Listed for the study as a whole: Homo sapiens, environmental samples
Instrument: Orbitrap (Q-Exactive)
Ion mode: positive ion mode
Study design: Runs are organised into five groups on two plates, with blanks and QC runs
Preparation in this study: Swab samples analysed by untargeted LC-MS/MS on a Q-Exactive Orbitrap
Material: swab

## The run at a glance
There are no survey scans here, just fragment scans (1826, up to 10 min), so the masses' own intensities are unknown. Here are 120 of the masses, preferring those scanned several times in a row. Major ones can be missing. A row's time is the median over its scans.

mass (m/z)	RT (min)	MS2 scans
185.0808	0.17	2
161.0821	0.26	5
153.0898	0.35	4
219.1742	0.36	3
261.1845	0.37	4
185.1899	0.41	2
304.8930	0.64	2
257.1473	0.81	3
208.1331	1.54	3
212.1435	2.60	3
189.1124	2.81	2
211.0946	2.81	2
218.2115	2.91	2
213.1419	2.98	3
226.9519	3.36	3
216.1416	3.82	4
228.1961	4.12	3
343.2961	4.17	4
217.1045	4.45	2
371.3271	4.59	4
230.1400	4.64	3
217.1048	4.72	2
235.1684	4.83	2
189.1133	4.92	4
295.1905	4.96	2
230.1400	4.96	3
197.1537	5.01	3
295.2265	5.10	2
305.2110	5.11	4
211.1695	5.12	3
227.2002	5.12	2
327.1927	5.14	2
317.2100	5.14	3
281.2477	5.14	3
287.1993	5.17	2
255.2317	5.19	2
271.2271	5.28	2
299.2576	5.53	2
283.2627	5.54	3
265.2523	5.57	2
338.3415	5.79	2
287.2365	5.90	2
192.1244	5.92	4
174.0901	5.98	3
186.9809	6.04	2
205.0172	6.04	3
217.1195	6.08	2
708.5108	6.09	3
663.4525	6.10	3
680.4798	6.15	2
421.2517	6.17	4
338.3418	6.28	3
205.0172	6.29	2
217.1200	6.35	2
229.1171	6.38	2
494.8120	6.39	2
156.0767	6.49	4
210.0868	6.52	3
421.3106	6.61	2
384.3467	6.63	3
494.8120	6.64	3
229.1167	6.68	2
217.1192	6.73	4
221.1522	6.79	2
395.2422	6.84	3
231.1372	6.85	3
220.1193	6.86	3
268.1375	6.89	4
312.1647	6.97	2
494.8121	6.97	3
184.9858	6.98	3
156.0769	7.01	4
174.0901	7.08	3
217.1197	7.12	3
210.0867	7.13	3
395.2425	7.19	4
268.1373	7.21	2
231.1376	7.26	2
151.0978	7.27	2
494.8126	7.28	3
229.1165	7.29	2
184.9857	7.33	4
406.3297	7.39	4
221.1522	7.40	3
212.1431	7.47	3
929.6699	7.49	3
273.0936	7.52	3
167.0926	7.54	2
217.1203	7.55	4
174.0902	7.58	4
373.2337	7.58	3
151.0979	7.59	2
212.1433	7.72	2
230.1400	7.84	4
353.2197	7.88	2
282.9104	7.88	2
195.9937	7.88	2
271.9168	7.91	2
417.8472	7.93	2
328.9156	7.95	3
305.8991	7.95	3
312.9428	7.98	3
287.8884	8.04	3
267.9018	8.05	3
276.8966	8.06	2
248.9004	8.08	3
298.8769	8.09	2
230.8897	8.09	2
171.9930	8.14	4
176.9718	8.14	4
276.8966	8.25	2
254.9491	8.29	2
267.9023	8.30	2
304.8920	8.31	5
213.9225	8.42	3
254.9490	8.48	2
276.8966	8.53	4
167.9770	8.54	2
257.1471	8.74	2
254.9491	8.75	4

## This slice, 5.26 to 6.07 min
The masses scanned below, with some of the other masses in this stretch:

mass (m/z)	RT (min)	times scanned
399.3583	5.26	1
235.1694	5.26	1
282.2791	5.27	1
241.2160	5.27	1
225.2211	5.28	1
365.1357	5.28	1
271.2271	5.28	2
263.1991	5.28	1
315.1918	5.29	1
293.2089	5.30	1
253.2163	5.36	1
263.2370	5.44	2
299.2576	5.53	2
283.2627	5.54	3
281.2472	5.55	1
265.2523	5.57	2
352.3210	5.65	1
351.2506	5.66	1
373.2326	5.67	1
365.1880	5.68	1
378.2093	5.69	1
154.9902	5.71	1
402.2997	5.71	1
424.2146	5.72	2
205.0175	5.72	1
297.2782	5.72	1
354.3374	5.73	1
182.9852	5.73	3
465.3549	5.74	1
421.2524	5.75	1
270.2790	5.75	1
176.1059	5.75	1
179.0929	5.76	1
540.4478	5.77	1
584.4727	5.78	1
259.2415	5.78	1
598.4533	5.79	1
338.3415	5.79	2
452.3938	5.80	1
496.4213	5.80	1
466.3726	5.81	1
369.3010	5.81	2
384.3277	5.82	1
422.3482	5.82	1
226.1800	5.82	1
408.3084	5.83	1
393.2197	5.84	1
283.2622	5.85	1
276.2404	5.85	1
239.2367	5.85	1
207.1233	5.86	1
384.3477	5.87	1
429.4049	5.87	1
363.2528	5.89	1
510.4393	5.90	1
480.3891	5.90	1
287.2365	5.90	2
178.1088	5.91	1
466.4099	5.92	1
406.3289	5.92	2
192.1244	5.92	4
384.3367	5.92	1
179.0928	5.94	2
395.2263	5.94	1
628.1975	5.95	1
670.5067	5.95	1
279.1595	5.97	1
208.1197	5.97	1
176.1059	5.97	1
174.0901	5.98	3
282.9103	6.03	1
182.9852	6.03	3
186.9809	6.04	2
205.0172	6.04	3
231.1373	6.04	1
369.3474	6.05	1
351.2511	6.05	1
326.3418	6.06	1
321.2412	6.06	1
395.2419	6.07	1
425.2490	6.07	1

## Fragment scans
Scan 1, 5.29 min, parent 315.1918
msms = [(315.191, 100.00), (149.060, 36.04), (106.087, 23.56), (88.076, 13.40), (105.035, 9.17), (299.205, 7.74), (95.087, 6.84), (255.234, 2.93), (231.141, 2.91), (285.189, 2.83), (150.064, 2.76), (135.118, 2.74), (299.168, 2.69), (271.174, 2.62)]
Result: Fragments with one fitting formula: 135.118 C10H15+, 106.087 C4H12NO2+, 88.076 C4H10NO+.

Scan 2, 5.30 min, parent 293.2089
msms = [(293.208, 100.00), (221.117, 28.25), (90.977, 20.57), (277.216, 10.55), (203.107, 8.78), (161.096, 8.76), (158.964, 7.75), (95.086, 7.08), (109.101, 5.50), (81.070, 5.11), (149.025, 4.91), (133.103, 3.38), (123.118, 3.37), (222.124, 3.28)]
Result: Ion formula probably C16H30NaO3+. This ion alone may not settle the call.

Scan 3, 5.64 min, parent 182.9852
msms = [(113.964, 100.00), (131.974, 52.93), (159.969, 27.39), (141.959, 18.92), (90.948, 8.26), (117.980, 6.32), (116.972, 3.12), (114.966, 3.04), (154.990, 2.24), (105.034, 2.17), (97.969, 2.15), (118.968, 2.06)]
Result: Reads as inorganic or metal-containing ion.

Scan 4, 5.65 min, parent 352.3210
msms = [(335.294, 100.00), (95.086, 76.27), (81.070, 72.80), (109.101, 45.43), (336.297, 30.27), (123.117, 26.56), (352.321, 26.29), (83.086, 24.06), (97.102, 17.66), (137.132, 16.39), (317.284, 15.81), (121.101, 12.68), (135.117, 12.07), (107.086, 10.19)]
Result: Tentatively the lipid FA 22:3 (C22H38O2, [M+NH4]+).
Fragment ions:
  m/z 81.070 C6H9+
  m/z 83.086 C6H11+
  m/z 95.086 C7H11+
  m/z 97.102 C7H13+
  m/z 107.086 C8H11+
  m/z 109.101 C8H13+
  m/z 121.101 C9H13+
  m/z 123.117 C9H15+
  m/z 135.117 C10H15+
  m/z 137.132 C10H17+
  m/z 317.284 C22H37O+ loss of H2O + NH3
  m/z 335.294 C22H39O2+ loss of NH3
  m/z 352.321 precursor

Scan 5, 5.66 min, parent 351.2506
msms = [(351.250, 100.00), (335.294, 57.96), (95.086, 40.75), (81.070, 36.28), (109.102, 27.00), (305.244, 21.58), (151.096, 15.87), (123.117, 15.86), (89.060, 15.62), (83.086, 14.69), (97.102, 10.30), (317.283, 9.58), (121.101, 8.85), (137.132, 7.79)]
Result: C19H36NaO4+; most likely C19H36O4 as [M+Na]+. No structure assigned.
Fragment ions:
  m/z 81.070 C6H9+
  m/z 83.086 C6H11+
  m/z 95.086 C7H11+
  m/z 97.102 C7H13+
  m/z 109.102 C8H13+
  m/z 121.101 C9H13+
  m/z 123.117 C9H15+
  m/z 137.132 C10H17+
  m/z 151.096 C6H15O4+
  m/z 351.250 precursor

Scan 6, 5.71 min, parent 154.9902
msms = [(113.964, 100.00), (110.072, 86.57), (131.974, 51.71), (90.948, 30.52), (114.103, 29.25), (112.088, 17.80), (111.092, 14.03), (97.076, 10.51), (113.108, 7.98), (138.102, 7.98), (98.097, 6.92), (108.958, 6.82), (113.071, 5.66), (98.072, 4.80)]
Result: Likely iron adduct ion: FeC4H7N2O+.

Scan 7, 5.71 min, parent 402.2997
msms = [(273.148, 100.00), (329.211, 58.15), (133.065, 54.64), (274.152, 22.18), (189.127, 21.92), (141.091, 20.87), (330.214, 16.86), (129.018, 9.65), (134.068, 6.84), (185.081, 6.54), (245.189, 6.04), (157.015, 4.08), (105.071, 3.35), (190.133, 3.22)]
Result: Formula candidates: C25H40NO3+ 0.89. Top candidate: [M+H]+ of C25H39NO3. Assuming C25H40NO3+: assigned ions: 329.211 C21H29O3+, 273.148 C17H21O3+, 189.127 C13H17O+, 141.091 C8H13O2+, 133.065 C9H9O+.

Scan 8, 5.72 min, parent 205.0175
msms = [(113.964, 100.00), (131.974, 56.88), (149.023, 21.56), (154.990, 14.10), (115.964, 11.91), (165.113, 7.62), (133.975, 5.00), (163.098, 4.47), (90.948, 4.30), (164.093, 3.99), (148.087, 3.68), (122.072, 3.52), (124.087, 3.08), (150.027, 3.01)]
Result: Likely iron adduct ion: FeC7H9N4+.

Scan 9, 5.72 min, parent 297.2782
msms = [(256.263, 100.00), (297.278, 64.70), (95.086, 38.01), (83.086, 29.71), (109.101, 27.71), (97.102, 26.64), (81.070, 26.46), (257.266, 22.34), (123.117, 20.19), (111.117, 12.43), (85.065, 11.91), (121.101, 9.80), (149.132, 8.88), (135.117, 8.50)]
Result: C19H37O2+; most likely C19H36O2 as [M+H]+. No structure assigned.
Fragment ions:
  m/z 81.070 C6H9+
  m/z 83.086 C6H11+
  m/z 85.065 C5H9O+
  m/z 95.086 C7H11+
  m/z 97.102 C7H13+
  m/z 109.101 C8H13+
  m/z 111.117 C8H15+
  m/z 121.101 C9H13+
  m/z 123.117 C9H15+
  m/z 135.117 C10H15+
  m/z 149.132 C11H17+
  m/z 297.278 precursor

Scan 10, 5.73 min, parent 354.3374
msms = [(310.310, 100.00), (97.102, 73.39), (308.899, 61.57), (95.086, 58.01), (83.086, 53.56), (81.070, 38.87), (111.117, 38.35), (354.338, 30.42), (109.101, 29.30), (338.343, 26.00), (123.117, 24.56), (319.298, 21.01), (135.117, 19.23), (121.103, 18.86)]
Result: Fragments with one fitting formula: 135.117 C10H15+, 123.117 C9H15+, 111.117 C8H15+, 109.101 C8H13+, 97.102 C7H13+, 95.086 C7H11+, 83.086 C6H11+, 81.070 C6H9+.

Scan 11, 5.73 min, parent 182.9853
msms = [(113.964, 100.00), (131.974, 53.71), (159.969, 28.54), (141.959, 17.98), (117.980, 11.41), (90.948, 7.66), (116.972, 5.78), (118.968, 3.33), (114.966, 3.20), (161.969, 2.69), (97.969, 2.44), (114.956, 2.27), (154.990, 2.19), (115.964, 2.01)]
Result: Reads as inorganic or metal-containing ion.

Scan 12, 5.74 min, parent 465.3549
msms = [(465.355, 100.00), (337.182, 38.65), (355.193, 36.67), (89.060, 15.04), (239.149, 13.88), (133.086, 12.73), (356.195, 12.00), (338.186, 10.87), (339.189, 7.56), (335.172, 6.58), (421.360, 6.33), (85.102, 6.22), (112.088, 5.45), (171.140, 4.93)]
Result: Fragments with one fitting formula: 89.060 C4H9O2+. Commonly read as 89.060 (polyethylene glycol unit), though other structures fit.

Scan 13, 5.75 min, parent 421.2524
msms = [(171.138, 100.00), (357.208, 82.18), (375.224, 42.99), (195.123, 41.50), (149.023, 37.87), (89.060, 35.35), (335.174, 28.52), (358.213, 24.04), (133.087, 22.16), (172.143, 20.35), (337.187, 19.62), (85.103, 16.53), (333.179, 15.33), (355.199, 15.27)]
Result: Fragments with one fitting formula: 89.060 C4H9O2+. Commonly read as 89.060 (polyethylene glycol unit), though other structures fit.

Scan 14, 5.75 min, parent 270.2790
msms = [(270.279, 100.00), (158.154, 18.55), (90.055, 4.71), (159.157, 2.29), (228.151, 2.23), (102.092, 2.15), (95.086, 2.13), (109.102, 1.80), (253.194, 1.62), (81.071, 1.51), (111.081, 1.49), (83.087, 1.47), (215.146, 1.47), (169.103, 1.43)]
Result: C17H36NO+; most likely C17H35NO as [M+H]+. No structure assigned.
Chance of each structure for C17H35NO [M+H]+:
  N-octylnonanamide, CCCCCCCCNC(=O)CCCCCCCC, p=27%
  7-methyl-N-octyloctanamide, CCCCCCCCNC(=O)CCCCCC(C)C, p=4%
  something else, p=69%
Fragment ions:
  m/z 81.071 C6H9+
  m/z 83.087 C6H11+
  m/z 95.086 C7H11+
  m/z 102.092 C5H12NO+
  m/z 109.102 C8H13+
  m/z 111.081 C7H11O+
  m/z 158.154 C9H20NO+
  m/z 270.279 precursor

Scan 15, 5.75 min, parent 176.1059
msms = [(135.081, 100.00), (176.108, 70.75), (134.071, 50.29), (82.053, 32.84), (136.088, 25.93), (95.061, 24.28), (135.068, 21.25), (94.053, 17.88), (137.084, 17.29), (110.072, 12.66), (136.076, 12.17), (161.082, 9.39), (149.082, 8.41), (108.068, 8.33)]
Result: Ion formula probably C11H14NO+. The call may need more than this one scan.
Fragment ions:
  m/z 135.068 C8H9NO+•
  m/z 135.081 C9H11O+ loss of C2H3N
  m/z 136.076 C8H10NO+ loss of C3H4
  m/z 136.088 C9H12O+•
  m/z 176.108 precursor

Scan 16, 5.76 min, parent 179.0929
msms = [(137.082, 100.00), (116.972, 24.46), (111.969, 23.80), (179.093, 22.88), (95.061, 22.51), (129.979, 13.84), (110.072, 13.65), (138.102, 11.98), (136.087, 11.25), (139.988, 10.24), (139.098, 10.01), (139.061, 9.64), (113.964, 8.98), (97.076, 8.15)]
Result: C8H11N4O+; most likely C8H10N4O as [M+H]+. No structure assigned.
Fragment ions:
  m/z 95.061 C5H7N2+ loss of C3H4N2O
  m/z 97.076 C5H9N2+ loss of C3H2N2O
  m/z 110.072 C5H8N3+ loss of C3H3NO
  m/z 136.087 C7H10N3+ loss of HNCO
  m/z 137.082 C6H9N4+ loss of C2H2O
  m/z 139.061 C5H7N4O+ loss of C3H4
  m/z 179.093 precursor

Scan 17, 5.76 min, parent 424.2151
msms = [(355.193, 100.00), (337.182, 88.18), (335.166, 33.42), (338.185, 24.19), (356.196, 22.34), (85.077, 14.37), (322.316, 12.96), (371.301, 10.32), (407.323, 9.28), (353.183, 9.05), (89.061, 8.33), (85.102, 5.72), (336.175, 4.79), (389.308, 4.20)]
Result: Fragments with one fitting formula: 85.102 C6H13+, 85.077 C4H9N2+.

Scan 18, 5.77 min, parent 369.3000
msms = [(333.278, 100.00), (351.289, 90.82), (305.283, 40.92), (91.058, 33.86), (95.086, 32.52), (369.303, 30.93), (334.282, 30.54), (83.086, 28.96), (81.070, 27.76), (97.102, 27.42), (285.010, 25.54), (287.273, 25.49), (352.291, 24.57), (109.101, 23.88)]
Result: C22H41O4+; most likely C22H40O4 as [M+H]+. No structure assigned.
Fragment ions:
  m/z 81.070 C6H9+
  m/z 83.086 C6H11+
  m/z 95.086 C7H11+
  m/z 97.102 C7H13+
  m/z 109.101 C8H13+
  m/z 305.283 C21H37O+ loss of CH2O2 + H2O
  m/z 333.278 C22H37O2+ loss of 2 H2O
  m/z 351.289 C22H39O3+ loss of H2O
  m/z 369.303 precursor

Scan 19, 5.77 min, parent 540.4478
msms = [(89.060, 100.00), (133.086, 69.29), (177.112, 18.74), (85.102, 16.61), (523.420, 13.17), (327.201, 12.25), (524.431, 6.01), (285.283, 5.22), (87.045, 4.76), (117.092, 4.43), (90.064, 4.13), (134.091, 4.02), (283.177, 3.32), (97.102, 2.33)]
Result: [M+NH4]+ of C28H58O8; a weak lead is CCCCCCCCCCCCCCOCCOCCOCCOCCOCCOCCOCCO or something close to it.
Fragment ions:
  m/z 85.102 C6H13+
  m/z 87.045 C4H7O2+
  m/z 523.420 C28H59O8+ loss of NH3

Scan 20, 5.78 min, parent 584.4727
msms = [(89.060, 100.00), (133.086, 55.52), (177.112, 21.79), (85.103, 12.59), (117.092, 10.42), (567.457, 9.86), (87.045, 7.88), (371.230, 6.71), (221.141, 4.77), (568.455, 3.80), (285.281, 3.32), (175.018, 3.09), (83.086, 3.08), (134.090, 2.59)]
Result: [M+NH4]+ of C30H62O9; a weak lead is CCCCCCCCCCCCCCOCCOCCOCCOCCOCCOCCOCCOCCO or something close to it.
Fragment ions:
  m/z 87.045 C4H7O2+
  m/z 89.060 C4H9O2+
  m/z 133.086 C6H13O3+
  m/z 177.112 C8H17O4+
  m/z 371.230 C16H35O9+

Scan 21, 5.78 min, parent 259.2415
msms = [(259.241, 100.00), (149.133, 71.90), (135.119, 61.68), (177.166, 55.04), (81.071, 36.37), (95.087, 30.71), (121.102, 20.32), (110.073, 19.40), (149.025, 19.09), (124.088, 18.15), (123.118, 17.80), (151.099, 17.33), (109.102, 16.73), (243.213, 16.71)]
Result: Composition C19H31+; not identified further.

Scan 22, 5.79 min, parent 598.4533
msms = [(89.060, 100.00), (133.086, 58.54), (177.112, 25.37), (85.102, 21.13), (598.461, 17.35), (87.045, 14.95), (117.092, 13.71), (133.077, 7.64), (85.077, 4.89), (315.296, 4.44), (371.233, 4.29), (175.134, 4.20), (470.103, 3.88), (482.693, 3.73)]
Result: C30H64NO10+; most likely C30H60O10 as [M+NH4]+. No structure assigned. A better scan would help confirm this.
Chance of each structure for C30H60O10 [M+NH4]+:
  CCCCCCCCCCCCCC(=O)OCCOCCOCCOCCOCCOCCOCCOCCO, p=47%
  something else, p=53%
Fragment ions:
  m/z 85.102 C6H13+
  m/z 89.060 C4H9O2+
  m/z 133.086 C6H13O3+
  m/z 175.134 C9H19O3+
  m/z 177.112 C8H17O4+
  m/z 598.461 precursor

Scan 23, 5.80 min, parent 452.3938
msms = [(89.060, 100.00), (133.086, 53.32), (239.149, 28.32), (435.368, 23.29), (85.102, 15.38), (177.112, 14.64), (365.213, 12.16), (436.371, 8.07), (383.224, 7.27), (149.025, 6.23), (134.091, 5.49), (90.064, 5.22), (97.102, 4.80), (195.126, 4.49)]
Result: [M+NH4]+ of C24H50O6; a weak lead is CCCCCCCCCCCCCCOCCOCCOCCOCCOCCO or something close to it.
Fragment ions:
  m/z 85.102 C6H13+
  m/z 97.102 C7H13+
  m/z 239.149 C10H23O6+
  m/z 435.368 C24H51O6+ loss of NH3

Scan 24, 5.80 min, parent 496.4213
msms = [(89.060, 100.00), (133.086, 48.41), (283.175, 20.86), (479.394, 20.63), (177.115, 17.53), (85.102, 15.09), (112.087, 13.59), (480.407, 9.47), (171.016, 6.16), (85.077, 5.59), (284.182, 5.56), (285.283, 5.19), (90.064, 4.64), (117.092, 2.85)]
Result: [M+NH4]+ of C26H54O7; a weak lead is 3,6,9,12,15,18-Hexaoxadotriacontan-1-ol, CCCCCCCCCCCCCCOCCOCCOCCOCCOCCOCCO or something close to it.
Fragment ions:
  m/z 85.102 C6H13+
  m/z 283.175 C12H27O7+
  m/z 479.394 C26H55O7+ loss of NH3

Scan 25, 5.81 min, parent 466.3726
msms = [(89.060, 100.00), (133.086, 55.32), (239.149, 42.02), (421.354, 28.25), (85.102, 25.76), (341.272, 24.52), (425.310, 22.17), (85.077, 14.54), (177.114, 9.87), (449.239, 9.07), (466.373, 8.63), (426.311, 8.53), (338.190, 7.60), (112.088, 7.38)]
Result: C24H52NO7+; most likely C24H48O7 as [M+NH4]+. No structure assigned. A better scan would help confirm this.
Fragment ions:
  m/z 239.149 C10H23O6+
  m/z 421.354 C23H49O6+ loss of CH3NO
  m/z 466.373 precursor

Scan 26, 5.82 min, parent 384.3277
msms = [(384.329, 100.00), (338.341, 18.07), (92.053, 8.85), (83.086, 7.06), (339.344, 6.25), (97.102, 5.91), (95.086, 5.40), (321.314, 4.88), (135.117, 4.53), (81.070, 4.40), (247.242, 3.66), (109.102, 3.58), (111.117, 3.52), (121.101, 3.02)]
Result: Formula candidates: C23H46NOS+ 0.28. Fragments with one fitting formula: 135.117 C10H15+, 121.101 C9H13+, 111.117 C8H15+, 109.102 C8H13+, 97.102 C7H13+, 95.086 C7H11+, 83.086 C6H11+, 81.070 C6H9+.

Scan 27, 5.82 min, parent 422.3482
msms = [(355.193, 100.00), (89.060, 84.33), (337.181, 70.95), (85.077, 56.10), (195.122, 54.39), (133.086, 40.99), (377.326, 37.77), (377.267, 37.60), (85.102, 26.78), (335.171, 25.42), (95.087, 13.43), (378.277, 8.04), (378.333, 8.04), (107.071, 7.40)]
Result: Ion formula probably C22H48NO6+. A better scan would help confirm this. Much of the strong signal is not assigned to this ion.

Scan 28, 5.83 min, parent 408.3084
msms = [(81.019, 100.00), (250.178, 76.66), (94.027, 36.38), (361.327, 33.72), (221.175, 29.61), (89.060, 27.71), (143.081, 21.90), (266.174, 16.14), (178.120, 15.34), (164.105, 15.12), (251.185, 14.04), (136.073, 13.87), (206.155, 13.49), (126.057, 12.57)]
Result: Fragments with one fitting formula: 143.081 C6H11N2O2+, 89.060 C4H9O2+. Commonly read as 89.060 (polyethylene glycol unit), though other structures fit.

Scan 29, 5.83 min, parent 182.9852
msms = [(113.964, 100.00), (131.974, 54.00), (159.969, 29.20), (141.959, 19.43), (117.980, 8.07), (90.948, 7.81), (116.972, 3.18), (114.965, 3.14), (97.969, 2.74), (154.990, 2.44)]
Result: Reads as inorganic or metal-containing ion.

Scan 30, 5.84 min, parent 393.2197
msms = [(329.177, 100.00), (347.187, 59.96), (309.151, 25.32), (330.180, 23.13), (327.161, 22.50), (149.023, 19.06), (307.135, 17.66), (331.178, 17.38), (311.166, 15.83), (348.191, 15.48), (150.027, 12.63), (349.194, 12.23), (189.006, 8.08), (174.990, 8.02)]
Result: Likely calcium adduct ion: CaC15H37N4O3S+.

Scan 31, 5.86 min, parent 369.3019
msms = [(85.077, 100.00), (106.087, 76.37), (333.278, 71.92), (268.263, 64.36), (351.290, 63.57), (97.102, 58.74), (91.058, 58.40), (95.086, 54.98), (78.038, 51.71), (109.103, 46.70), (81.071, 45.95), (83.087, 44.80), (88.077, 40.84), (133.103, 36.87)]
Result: Fragments with one fitting formula: 106.087 C4H12NO2+, 97.102 C7H13+, 95.086 C7H11+, 85.077 C4H9N2+.

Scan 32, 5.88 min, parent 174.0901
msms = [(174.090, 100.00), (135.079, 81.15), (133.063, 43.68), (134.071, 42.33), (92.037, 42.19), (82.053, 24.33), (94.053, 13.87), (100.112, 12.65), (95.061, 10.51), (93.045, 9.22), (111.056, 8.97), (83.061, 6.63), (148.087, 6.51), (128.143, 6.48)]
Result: Fragments with one fitting formula: 134.071 C7H8N3+.

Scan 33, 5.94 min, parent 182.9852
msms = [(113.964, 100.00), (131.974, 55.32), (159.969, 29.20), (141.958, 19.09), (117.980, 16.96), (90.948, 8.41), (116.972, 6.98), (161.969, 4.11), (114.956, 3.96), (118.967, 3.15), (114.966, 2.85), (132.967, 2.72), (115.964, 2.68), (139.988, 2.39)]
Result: Reads as inorganic or metal-containing ion.

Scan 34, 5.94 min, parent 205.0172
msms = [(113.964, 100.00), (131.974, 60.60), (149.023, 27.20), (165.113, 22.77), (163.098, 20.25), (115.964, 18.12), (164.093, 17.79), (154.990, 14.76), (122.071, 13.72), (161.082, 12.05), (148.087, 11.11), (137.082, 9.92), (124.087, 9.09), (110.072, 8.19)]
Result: Likely iron adduct ion: FeC7H9N4+.

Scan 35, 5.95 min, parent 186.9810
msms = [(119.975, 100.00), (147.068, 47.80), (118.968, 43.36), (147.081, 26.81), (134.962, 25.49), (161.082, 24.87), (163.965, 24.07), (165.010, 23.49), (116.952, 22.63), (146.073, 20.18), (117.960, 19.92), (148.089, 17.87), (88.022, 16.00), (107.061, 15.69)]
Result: Reads as inorganic or metal-containing ion. A better scan would help confirm this.

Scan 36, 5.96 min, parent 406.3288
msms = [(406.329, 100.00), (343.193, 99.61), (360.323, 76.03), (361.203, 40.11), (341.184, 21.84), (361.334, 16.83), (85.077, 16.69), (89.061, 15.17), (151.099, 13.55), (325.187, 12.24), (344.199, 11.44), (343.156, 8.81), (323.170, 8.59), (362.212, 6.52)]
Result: Composition C23H45NNaO3+; not identified further. This ion alone may not settle the call.

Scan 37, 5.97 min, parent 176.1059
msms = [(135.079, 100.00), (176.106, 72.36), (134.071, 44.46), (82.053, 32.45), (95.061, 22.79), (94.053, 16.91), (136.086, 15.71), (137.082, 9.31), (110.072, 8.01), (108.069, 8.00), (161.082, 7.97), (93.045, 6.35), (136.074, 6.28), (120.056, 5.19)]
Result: Fragments with one fitting formula: 134.071 C7H8N3+, 120.056 C6H6N3+, 110.072 C5H8N3+.

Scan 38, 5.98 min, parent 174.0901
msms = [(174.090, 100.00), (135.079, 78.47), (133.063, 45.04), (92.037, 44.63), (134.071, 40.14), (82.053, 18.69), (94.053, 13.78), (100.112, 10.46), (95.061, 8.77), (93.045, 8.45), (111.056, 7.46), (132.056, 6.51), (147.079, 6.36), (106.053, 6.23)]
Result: Fragments with one fitting formula: 134.071 C7H8N3+, 132.056 C7H6N3+.

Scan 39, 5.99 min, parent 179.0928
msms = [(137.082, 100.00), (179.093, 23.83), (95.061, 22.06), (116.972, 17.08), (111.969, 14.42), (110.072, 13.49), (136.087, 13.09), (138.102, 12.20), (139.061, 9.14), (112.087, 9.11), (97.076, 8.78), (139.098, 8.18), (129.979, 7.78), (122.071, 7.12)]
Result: C8H11N4O+; most likely C8H10N4O as [M+H]+. No structure assigned.
Fragment ions:
  m/z 95.061 C5H7N2+ loss of C3H4N2O
  m/z 97.076 C5H9N2+ loss of C3H2N2O
  m/z 110.072 C5H8N3+ loss of C3H3NO
  m/z 112.087 C5H10N3+ loss of C3HNO
  m/z 122.071 C6H8N3+ loss of C2H3NO
  m/z 136.087 C7H10N3+ loss of HNCO
  m/z 137.082 C6H9N4+ loss of C2H2O
  m/z 139.061 C5H7N4O+ loss of C3H4
  m/z 179.093 precursor

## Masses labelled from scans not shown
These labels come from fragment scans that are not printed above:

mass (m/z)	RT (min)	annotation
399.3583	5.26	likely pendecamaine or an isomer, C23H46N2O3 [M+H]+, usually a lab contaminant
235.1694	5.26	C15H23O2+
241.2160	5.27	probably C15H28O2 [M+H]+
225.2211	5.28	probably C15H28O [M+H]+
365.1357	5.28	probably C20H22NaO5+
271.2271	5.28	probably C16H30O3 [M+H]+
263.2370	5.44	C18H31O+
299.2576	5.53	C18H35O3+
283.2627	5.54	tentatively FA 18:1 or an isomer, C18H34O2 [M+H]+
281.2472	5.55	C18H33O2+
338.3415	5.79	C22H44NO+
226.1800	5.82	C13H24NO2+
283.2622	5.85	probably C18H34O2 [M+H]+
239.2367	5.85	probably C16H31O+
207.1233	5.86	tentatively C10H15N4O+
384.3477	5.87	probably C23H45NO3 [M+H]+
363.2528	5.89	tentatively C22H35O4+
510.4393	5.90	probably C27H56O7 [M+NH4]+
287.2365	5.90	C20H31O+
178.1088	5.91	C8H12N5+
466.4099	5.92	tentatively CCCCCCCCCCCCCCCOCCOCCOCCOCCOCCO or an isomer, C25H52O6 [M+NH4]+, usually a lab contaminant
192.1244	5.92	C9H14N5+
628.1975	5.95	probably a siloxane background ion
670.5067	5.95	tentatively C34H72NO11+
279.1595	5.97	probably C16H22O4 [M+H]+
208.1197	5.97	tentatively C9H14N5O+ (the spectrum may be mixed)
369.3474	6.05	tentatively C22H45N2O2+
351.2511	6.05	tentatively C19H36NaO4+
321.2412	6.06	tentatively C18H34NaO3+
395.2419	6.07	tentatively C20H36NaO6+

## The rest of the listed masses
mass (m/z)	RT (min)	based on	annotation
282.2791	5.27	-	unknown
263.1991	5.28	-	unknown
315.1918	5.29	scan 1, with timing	probably [M+2Na-H]+ of the molecule that gives 271.2271 (C16H30O3)
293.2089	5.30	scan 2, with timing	probably [M+Na]+ of the molecule that gives 271.2271 (C16H30O3)
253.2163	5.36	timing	probably [M+H-H2O]+ of the molecule that gives 271.2271 (C16H30O3)
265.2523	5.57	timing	probably [M+H-H2O]+ of the molecule that gives 283.2627 (tentatively FA 18:1 or an isomer)
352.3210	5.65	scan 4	tentatively FA 22:3, C22H38O2 [M+NH4]+
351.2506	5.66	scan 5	probably C19H36O4 [M+Na]+
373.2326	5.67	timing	probably [M+2Na-H]+ of the molecule that gives 351.2506 (C19H36O4)
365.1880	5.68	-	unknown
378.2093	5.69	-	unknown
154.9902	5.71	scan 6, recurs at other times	probably an iron adduct ion (perhaps background, or a peak's tail)
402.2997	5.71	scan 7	unknown
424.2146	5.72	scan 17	unknown
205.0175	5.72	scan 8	probably an iron adduct ion
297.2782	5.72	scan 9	probably C19H36O2 [M+H]+
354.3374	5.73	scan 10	unknown
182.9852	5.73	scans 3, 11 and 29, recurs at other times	probably an inorganic or metal-containing ion (perhaps background, or a peak's tail)
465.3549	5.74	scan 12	unknown
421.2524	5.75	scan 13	unknown
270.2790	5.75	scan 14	probably C17H35NO [M+H]+
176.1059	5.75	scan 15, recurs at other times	tentatively C11H14NO+ (perhaps background, or a peak's tail)
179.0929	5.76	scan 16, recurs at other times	probably C8H10N4O [M+H]+ (perhaps background, or a peak's tail)
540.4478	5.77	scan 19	tentatively CCCCCCCCCCCCCCOCCOCCOCCOCCOCCOCCOCCO or an isomer, C28H58O8 [M+NH4]+, usually a lab contaminant
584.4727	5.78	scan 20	tentatively CCCCCCCCCCCCCCOCCOCCOCCOCCOCCOCCOCCOCCO or an isomer, C30H62O9 [M+NH4]+, usually a lab contaminant
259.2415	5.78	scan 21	probably C19H31+
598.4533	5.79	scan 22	probably C30H60O10 [M+NH4]+
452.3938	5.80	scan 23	tentatively CCCCCCCCCCCCCCOCCOCCOCCOCCOCCO or an isomer, C24H50O6 [M+NH4]+, usually a lab contaminant
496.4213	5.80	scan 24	tentatively 3,6,9,12,15,18-Hexaoxadotriacontan-1-ol or an isomer, C26H54O7 [M+NH4]+, usually a lab contaminant
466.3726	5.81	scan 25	probably C24H48O7 [M+NH4]+
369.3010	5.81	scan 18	probably C22H40O4 [M+H]+
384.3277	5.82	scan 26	unknown
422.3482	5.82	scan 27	tentatively C22H48NO6+ (the spectrum may be mixed)
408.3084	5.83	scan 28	unknown
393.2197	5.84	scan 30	probably a calcium adduct ion
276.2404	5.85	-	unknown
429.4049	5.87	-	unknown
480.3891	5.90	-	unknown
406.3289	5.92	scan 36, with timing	probably [M+Na]+ of the molecule that gives 384.3477 (C23H45NO3)
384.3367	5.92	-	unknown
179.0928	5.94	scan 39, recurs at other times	probably C8H10N4O [M+H]+ (perhaps background, or a peak's tail)
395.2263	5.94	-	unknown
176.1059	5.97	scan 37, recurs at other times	unknown (perhaps background, or a peak's tail)
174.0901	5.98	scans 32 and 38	unknown
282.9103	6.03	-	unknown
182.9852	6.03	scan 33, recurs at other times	probably an inorganic or metal-containing ion (perhaps background, or a peak's tail)
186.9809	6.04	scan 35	probably an inorganic or metal-containing ion
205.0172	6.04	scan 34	probably an iron adduct ion
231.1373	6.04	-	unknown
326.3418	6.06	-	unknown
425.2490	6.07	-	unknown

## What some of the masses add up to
- At 5.28 min, 4 masses probably come from one molecule, C16H30O3: 271.2271 [M+H]+, 293.2089 [M+Na]+, 253.2163 [M+H-H2O]+ and 315.1918 [M+2Na-H]+.
- At 5.54 min, 2 masses probably come from one molecule, tentatively FA 18:1 or an isomer (C18H34O2): 283.2627 [M+H]+ and 265.2523 [M+H-H2O]+.
- At 5.66 min, 2 masses probably come from one molecule, C19H36O4: 351.2506 [M+Na]+ and 373.2326 [M+2Na-H]+.
- At 5.87 min, 2 masses probably come from one molecule, C23H45NO3: 384.3477 [M+H]+ and 406.3289 [M+Na]+.